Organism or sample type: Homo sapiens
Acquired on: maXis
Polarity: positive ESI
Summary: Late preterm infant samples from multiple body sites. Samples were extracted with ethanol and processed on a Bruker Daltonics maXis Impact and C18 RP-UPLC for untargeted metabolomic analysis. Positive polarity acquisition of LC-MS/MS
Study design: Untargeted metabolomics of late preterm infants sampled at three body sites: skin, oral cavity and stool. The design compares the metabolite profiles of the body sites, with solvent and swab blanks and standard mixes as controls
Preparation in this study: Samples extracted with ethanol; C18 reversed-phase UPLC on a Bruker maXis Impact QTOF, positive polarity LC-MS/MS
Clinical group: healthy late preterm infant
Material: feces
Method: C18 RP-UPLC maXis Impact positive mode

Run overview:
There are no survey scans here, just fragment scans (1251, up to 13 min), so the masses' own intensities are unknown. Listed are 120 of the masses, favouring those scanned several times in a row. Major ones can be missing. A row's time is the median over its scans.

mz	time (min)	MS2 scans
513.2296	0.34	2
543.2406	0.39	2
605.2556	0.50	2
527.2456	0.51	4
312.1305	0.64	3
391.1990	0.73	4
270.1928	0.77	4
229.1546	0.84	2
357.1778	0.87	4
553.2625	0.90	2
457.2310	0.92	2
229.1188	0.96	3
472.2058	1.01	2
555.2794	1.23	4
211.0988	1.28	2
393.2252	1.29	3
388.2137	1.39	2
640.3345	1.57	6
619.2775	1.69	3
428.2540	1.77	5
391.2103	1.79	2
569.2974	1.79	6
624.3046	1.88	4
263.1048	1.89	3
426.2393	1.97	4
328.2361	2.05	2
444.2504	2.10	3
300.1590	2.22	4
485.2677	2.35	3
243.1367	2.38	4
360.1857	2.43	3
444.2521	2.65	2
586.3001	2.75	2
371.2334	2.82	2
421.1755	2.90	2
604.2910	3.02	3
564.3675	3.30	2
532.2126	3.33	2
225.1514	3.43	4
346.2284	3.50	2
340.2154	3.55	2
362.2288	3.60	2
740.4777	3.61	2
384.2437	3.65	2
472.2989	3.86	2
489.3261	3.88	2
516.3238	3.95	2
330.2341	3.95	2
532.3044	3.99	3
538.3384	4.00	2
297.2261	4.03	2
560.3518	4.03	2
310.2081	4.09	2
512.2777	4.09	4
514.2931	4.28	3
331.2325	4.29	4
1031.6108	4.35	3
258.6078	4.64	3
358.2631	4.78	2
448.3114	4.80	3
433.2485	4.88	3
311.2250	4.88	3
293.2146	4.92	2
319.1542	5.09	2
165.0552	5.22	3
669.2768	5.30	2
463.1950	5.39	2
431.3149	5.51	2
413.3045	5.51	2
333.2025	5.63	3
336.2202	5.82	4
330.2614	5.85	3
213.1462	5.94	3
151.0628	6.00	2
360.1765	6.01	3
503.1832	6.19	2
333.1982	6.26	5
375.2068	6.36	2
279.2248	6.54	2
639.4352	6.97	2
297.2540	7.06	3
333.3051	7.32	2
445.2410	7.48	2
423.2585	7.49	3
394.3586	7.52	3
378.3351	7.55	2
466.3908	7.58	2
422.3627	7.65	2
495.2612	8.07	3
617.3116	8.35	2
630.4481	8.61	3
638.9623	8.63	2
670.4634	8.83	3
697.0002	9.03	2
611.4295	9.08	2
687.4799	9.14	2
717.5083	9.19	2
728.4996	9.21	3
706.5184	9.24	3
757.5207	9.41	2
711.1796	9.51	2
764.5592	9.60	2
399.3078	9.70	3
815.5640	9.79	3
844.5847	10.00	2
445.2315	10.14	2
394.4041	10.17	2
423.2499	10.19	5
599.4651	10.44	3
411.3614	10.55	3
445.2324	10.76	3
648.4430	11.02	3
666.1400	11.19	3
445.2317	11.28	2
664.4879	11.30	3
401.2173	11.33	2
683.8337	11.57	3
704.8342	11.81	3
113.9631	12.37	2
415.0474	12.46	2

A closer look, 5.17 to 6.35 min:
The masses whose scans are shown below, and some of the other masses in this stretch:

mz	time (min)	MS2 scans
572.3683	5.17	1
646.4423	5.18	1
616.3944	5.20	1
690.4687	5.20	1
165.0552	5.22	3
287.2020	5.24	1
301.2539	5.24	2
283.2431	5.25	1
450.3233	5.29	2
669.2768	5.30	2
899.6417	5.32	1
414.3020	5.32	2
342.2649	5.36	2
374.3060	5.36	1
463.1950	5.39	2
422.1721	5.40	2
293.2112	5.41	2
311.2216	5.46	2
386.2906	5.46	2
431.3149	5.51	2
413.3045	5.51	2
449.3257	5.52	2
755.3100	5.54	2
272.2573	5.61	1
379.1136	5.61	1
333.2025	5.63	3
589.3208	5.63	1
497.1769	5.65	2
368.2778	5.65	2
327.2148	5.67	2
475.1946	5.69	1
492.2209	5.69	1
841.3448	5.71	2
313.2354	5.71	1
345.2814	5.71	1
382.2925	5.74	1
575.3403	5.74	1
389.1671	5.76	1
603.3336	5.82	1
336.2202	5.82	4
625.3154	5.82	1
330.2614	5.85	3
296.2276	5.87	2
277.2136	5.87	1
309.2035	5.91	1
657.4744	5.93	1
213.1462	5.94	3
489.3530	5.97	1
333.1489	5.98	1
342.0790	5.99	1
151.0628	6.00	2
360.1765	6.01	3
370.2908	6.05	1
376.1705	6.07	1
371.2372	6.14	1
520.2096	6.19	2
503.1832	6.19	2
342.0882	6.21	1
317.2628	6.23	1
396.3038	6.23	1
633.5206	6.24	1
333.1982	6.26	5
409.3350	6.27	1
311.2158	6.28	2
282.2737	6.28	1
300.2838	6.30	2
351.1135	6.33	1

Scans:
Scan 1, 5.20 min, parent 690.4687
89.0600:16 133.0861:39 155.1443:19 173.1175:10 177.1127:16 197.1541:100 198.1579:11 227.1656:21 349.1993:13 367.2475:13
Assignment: Ion formula probably C32H68NO14+. A better scan would help confirm this.
Fragment ions:
m/z 367.2475 C21H35O5+
m/z 349.1993 C20H29O5+
m/z 227.1656 C13H23O3+
m/z 197.1541 C12H21O2+
m/z 177.1127 C8H17O4+
m/z 173.1175 C9H17O3+
m/z 155.1443 C10H19O+
m/z 133.0861 C6H13O3+
m/z 89.0600 C4H9O2+

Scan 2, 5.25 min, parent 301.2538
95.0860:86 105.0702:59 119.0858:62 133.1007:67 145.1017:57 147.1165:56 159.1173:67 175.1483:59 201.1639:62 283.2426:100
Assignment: The ion is C21H33O+. Likely class: Steroids and steroid derivatives. A better scan would help confirm this.
Fragment ions:
m/z 283.2426 C21H31+ (H2O lost)
m/z 201.1639 C15H21+
m/z 175.1483 C13H19+
m/z 159.1173 C12H15+
m/z 147.1165 C11H15+
m/z 145.1017 C11H13+
m/z 133.1007 C10H13+
m/z 119.0858 C9H11+
m/z 105.0702 C8H9+
m/z 95.0860 C7H11+

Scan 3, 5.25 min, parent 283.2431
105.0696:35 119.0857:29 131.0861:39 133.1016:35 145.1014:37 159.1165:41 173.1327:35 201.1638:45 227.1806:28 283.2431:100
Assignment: Ion formula probably C21H31+.
Fragment ions:
m/z 283.2431 C21H31+ precursor
m/z 227.1806 C17H23+ (C4H8 lost)
m/z 201.1638 C15H21+ (C6H10 lost)
m/z 173.1327 C13H17+
m/z 159.1165 C12H15+
m/z 145.1014 C11H13+
m/z 133.1016 C10H13+
m/z 131.0861 C10H11+
m/z 119.0857 C9H11+
m/z 105.0696 C8H9+

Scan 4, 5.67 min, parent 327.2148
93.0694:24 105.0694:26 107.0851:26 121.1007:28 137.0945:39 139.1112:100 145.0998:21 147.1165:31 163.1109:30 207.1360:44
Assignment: Ion formula probably C18H31O5+.
Fragment ions:
m/z 207.1360 C13H19O2+
m/z 163.1109 C11H15O+
m/z 147.1165 C11H15+
m/z 145.0998 C11H13+
m/z 139.1112 C9H15O+
m/z 137.0945 C9H13O+
m/z 121.1007 C9H13+
m/z 107.0851 C8H11+
m/z 105.0694 C8H9+
m/z 93.0694 C7H9+

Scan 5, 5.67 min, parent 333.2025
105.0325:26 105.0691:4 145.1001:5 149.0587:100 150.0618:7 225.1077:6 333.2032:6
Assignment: Ion formula probably C18H30NaO4+. Another ion of the same compound would help confirm this.
Fragment ions:
m/z 225.1077 C10H18NaO4+

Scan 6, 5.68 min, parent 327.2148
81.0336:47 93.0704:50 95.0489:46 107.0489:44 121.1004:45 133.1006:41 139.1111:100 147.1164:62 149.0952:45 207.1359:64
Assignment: Ion formula probably C18H31O5+.
Fragment ions:
m/z 207.1359 C13H19O2+
m/z 149.0952 C10H13O+
m/z 147.1164 C11H15+
m/z 139.1111 C9H15O+
m/z 133.1006 C10H13+
m/z 121.1004 C9H13+
m/z 107.0489 C7H7O+
m/z 95.0489 C6H7O+
m/z 93.0704 C7H9+
m/z 81.0336 C5H5O+

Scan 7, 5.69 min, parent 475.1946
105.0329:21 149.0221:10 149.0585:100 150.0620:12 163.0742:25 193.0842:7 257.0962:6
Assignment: Likely formula C25H30O9 ([M+H]+, ion C25H31O9+). Likely class: Benzene and substituted derivatives. Another ion of the same compound would help confirm this.
Fragment ions:
m/z 257.0962 C19H13O+
m/z 193.0842 C11H13O3+
m/z 163.0742 C10H11O2+
m/z 149.0585 C9H9O2+
m/z 149.0221 C8H5O3+
m/z 105.0329 C7H5O+

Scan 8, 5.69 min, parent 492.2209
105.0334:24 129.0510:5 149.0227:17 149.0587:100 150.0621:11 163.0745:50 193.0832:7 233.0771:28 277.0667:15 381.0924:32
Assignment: Elutes with scan 7, and together they fit one molecule, C25H30O9, as [M+H]+ there and [M+NH4]+ here. The ion is then C25H34NO9+.
Fragment ions:
m/z 163.0745 C10H11O2+
m/z 149.0587 C9H9O2+
m/z 149.0227 C8H5O3+
m/z 105.0334 C7H5O+

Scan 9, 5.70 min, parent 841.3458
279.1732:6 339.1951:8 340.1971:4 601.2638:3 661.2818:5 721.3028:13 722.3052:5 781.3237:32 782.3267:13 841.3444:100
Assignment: Neutral losses: C2H4O2 to 781.3237, C6H12O6 to 661.2818.

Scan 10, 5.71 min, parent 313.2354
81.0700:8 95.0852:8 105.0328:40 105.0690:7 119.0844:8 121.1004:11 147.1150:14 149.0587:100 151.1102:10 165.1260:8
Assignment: Ion formula probably C18H33O4+. A better scan would help confirm this.
Fragment ions:
m/z 165.1260 C11H17O+
m/z 151.1102 C10H15O+
m/z 149.0587 C9H9O2+
m/z 147.1150 C11H15+
m/z 121.1004 C9H13+
m/z 119.0844 C9H11+
m/z 105.0690 C8H9+
m/z 105.0328 C7H5O+
m/z 95.0852 C7H11+
m/z 81.0700 C6H9+

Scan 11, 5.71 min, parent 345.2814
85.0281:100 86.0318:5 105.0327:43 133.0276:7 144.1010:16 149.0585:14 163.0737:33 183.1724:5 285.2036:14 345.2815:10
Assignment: Ion formula probably C19H38NO4+. The selected precursor is its M+1 isotope peak.

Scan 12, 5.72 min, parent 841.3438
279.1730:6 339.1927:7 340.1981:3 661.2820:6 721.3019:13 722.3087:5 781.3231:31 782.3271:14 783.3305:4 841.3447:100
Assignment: Neutral losses: C2H4O2 to 781.3231, C6H12O6 to 661.2820.

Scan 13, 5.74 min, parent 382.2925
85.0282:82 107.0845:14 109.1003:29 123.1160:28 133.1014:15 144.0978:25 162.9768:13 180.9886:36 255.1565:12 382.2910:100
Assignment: The ion is C22H40NO4+. A better scan would help confirm this.
Fragment ions:
m/z 382.2910 C22H40NO4+ precursor
m/z 255.1565 C14H23O4+
m/z 133.1014 C10H13+
m/z 123.1160 C9H15+
m/z 109.1003 C8H13+
m/z 107.0845 C8H11+
m/z 85.0282 C4H5O2+

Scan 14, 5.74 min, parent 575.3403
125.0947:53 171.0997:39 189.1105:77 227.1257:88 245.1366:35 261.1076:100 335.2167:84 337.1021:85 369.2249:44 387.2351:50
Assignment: Ion formula probably C29H51O11+.
Fragment ions:
m/z 387.2351 C20H35O7+
m/z 369.2249 C20H33O6+
m/z 245.1366 C12H21O5+
m/z 227.1257 C12H19O4+
m/z 189.1105 C9H17O4+
m/z 171.0997 C9H15O3+
m/z 125.0947 C8H13O+

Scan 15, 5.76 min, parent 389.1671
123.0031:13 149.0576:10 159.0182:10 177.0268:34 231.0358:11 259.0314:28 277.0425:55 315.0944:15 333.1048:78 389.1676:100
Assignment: Likely formula C16H31O7P ([M+Na]+, ion C16H31NaO7P+). A better scan would help confirm this.
Fragment ions:
m/z 389.1676 C16H31NaO7P+ precursor
m/z 333.1048 C12H23NaO7P+ (C4H8 lost)
m/z 315.0944 C12H21NaO6P+ (C4H10O lost)
m/z 277.0425 C8H15NaO7P+
m/z 259.0314 C8H13NaO6P+
m/z 177.0268 C4H11NaO4P+
m/z 159.0182 C4H9NaO3P+
m/z 149.0576 C7H10NaO2+

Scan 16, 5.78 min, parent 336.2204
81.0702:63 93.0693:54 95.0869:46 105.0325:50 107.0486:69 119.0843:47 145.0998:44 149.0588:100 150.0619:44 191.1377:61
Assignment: By mass alone: 95.0869 C7H11+.

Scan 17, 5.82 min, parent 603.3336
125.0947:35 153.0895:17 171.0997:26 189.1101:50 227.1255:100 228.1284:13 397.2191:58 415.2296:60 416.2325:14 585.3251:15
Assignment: Ion formula probably C30H51O12+. Another ion of the same compound would help confirm this.
Fragment ions:
m/z 585.3251 C30H49O11+ (H2O lost)
m/z 415.2296 C21H35O8+
m/z 397.2191 C21H33O7+
m/z 227.1255 C12H19O4+
m/z 189.1101 C9H17O4+
m/z 171.0997 C9H15O3+
m/z 153.0895 C9H13O2+
m/z 125.0947 C8H13O+

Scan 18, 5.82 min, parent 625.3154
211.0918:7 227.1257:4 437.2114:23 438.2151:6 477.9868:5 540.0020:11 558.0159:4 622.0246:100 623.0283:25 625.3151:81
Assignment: Ion formula probably C30H50NaO12+. A better scan would help confirm this. Much of the strong signal is not assigned to this ion.

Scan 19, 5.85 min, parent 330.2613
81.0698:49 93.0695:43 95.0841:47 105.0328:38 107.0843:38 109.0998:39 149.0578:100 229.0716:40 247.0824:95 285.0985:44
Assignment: Likely formula C18H32O4 ([M+NH4]+, ion C18H36NO4+).
Fragment ions:
m/z 149.0578 C9H9O2+
m/z 109.0998 C8H13+
m/z 107.0843 C8H11+
m/z 105.0328 C7H5O+
m/z 95.0841 C7H11+
m/z 93.0695 C7H9+
m/z 81.0698 C6H9+

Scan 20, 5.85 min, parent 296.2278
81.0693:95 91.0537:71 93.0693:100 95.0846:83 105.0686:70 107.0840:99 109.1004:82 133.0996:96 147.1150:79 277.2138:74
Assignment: Not annotated.

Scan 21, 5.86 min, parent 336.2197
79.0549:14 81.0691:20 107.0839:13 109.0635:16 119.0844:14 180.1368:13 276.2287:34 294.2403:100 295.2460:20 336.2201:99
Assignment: By mass alone: 79.0549 C6H7+.

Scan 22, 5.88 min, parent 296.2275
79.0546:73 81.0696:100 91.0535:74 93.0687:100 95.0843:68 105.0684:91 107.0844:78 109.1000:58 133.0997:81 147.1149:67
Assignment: Not annotated.

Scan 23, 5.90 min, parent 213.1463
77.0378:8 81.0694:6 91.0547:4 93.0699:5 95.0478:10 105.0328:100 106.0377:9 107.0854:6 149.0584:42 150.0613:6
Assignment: The ion is C12H21O3+. A better scan would help confirm this.
Fragment ions:
m/z 107.0854 C8H11+
m/z 105.0328 C7H5O+
m/z 95.0478 C6H7O+
m/z 93.0699 C7H9+
m/z 91.0547 C7H7+
m/z 81.0694 C6H9+
m/z 77.0378 C6H5+

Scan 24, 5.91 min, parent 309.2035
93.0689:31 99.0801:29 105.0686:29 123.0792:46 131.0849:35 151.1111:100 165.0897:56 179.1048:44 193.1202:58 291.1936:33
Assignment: Tentative formulas, best first: C18H29O4+, score 0.70; C16H30NaO4+, score 0.13; C13H29N2O6+, score 0.08. If C18H29O4+: assigned product ions: 291.1936 C18H27O3+, 193.1202 C12H17O2+, 179.1048 C11H15O2+, 165.0897 C10H13O2+, 151.1111 C10H15O+, 131.0849 C10H11+, 123.0792 C8H11O+, 105.0686 C8H9+, 99.0801 C6H11O+, 93.0689 C7H9+. Neutral losses: H2O to 291.1936.

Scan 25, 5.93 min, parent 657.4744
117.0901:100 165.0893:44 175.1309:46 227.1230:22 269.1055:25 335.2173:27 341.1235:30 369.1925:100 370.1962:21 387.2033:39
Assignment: Ion formula probably C33H69O12+. This spectrum alone may not be enough to confirm it.

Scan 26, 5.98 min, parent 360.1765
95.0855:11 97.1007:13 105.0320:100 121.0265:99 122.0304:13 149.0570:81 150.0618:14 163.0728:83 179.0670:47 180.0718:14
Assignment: The ion is C20H26NO5+. A better scan would help confirm this.

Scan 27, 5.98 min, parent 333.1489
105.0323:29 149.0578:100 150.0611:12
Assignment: Tentatively Diethylene glycol dibenzoate, O=C(OCCOCCOC(=O)c1ccccc1)c1ccccc1 (C18H18O5, [M+NH4]+). The selected precursor is its M+1 isotope peak.

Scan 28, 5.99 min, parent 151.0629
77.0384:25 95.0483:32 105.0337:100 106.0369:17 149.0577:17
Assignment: Likely formula C6H6N4O ([M+H]+, ion C6H7N4O+). A better scan would help confirm this.

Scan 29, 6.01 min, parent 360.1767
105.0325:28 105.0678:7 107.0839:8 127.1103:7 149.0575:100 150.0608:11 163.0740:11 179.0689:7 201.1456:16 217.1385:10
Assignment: Ion formula probably C20H26NO5+. A better scan would help confirm this. Much of the strong signal is not assigned to this ion.

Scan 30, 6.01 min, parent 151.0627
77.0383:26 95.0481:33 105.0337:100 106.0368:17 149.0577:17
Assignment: Likely formula C6H6N4O ([M+H]+, ion C6H7N4O+). A better scan would help confirm this.

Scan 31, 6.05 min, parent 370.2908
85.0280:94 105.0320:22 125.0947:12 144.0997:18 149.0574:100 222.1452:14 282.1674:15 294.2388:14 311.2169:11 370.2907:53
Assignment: Ion formula probably C21H40NO4+. A better scan would help confirm this.

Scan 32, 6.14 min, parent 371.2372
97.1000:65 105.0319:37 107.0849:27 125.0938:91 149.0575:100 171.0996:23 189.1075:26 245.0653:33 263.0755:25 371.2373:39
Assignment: By mass alone: 97.1000 C7H13+.

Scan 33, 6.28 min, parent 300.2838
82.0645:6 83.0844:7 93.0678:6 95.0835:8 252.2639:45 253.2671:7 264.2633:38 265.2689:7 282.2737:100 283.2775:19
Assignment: Neutral losses: H2O to 282.2737, 2 H2O to 264.2633. By mass alone: 83.0844 C6H11+.

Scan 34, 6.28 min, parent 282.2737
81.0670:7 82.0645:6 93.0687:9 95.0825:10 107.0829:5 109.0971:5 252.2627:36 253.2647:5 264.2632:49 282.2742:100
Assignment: Neutral losses: H2O to 264.2632, CH2O to 252.2627.

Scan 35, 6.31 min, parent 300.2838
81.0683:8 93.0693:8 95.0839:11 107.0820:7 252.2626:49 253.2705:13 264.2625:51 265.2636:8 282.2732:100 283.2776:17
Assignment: Neutral losses: H2O to 282.2732, 2 H2O to 264.2625.

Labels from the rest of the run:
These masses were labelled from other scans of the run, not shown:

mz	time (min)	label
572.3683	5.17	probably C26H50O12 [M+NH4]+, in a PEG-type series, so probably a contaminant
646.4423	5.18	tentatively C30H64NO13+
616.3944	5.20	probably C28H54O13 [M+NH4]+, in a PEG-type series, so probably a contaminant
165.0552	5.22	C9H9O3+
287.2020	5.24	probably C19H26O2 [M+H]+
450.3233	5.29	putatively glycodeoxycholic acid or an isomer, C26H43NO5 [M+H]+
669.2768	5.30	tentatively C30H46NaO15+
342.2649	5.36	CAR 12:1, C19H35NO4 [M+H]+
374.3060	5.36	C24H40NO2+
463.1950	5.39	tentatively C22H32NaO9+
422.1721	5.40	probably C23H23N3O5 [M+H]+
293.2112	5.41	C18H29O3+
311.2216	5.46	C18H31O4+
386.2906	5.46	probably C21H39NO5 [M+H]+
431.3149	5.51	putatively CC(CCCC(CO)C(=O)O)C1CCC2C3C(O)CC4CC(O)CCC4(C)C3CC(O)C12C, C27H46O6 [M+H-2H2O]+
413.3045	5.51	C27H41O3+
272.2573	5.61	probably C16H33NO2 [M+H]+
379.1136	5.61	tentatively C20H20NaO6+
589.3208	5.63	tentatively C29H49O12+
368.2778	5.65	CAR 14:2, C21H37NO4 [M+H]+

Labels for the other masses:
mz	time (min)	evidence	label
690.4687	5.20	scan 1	tentatively C32H68NO14+
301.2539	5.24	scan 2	probably C21H33O+
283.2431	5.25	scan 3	tentatively C21H31+
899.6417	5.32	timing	probably [2M+H]+ of the molecule that gives 450.3233 (putatively glycodeoxycholic acid or an isomer)
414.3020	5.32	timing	probably [M+H-2H2O]+ of the molecule that gives 450.3233 (putatively glycodeoxycholic acid or an isomer)
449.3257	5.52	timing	probably [M+H-H2O]+ of the molecule that gives 431.3149 (C27H46O6)
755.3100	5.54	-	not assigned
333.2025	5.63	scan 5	tentatively C18H30NaO4+
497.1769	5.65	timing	probably [M+Na]+ of the molecule that gives 475.1946 (C25H30O9)
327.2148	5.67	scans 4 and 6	tentatively C18H31O5+
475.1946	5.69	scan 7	probably C25H30O9 [M+H]+
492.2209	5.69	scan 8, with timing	probably [M+NH4]+ of the molecule that gives 475.1946 (C25H30O9)
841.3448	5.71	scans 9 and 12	not assigned
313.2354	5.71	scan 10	tentatively C18H33O4+
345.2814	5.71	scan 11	perhaps an isotope peak of C19H38NO4+
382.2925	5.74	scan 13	probably C22H40NO4+
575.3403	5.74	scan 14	tentatively C29H51O11+
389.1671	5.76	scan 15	probably C16H31O7P [M+Na]+
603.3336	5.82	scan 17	tentatively C30H51O12+
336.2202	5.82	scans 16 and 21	not assigned
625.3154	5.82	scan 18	tentatively C30H50NaO12+ (the spectrum may be mixed)
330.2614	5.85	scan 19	probably C18H32O4 [M+NH4]+
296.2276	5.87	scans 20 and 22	not assigned
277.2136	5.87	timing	probably [M+H-2H2O]+ of the molecule that gives 330.2614 (C18H32O4)
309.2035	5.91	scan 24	not assigned
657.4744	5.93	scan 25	tentatively C33H69O12+
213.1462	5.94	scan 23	probably C12H21O3+
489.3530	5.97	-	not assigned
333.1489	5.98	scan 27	perhaps an isotope peak of C18H22NO5+
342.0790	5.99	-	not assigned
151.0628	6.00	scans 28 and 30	probably C6H6N4O [M+H]+
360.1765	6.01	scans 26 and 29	probably C20H26NO5+
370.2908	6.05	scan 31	tentatively C21H40NO4+
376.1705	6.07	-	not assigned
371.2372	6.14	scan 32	not assigned
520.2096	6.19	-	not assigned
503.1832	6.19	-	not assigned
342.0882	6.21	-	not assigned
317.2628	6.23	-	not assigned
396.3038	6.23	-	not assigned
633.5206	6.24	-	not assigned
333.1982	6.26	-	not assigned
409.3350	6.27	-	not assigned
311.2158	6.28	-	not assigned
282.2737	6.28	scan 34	not assigned
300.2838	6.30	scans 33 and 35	not assigned
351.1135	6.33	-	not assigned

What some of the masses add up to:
- At 5.29 min, 3 masses probably come from one molecule, putatively glycodeoxycholic acid or an isomer (C26H43NO5): 450.3233 [M+H]+, 414.3020 [M+H-2H2O]+ and 899.6417 [2M+H]+.
- At 5.51 min, 2 masses probably come from one molecule, putatively CC(CCCC(CO)C(=O)O)C1CCC2C3C(O)CC4CC(O)CCC4(C)C3CC(O)C12C (C27H46O6): 431.3149 [M+H-2H2O]+ and 449.3257 [M+H-H2O]+.
- At 5.69 min, 3 masses probably come from one molecule, C25H30O9: 475.1946 [M+H]+, 497.1769 [M+Na]+ and 492.2209 [M+NH4]+.
- At 5.85 min, 2 masses probably come from one molecule, C18H32O4: 330.2614 [M+NH4]+ and 277.2136 [M+H-2H2O]+.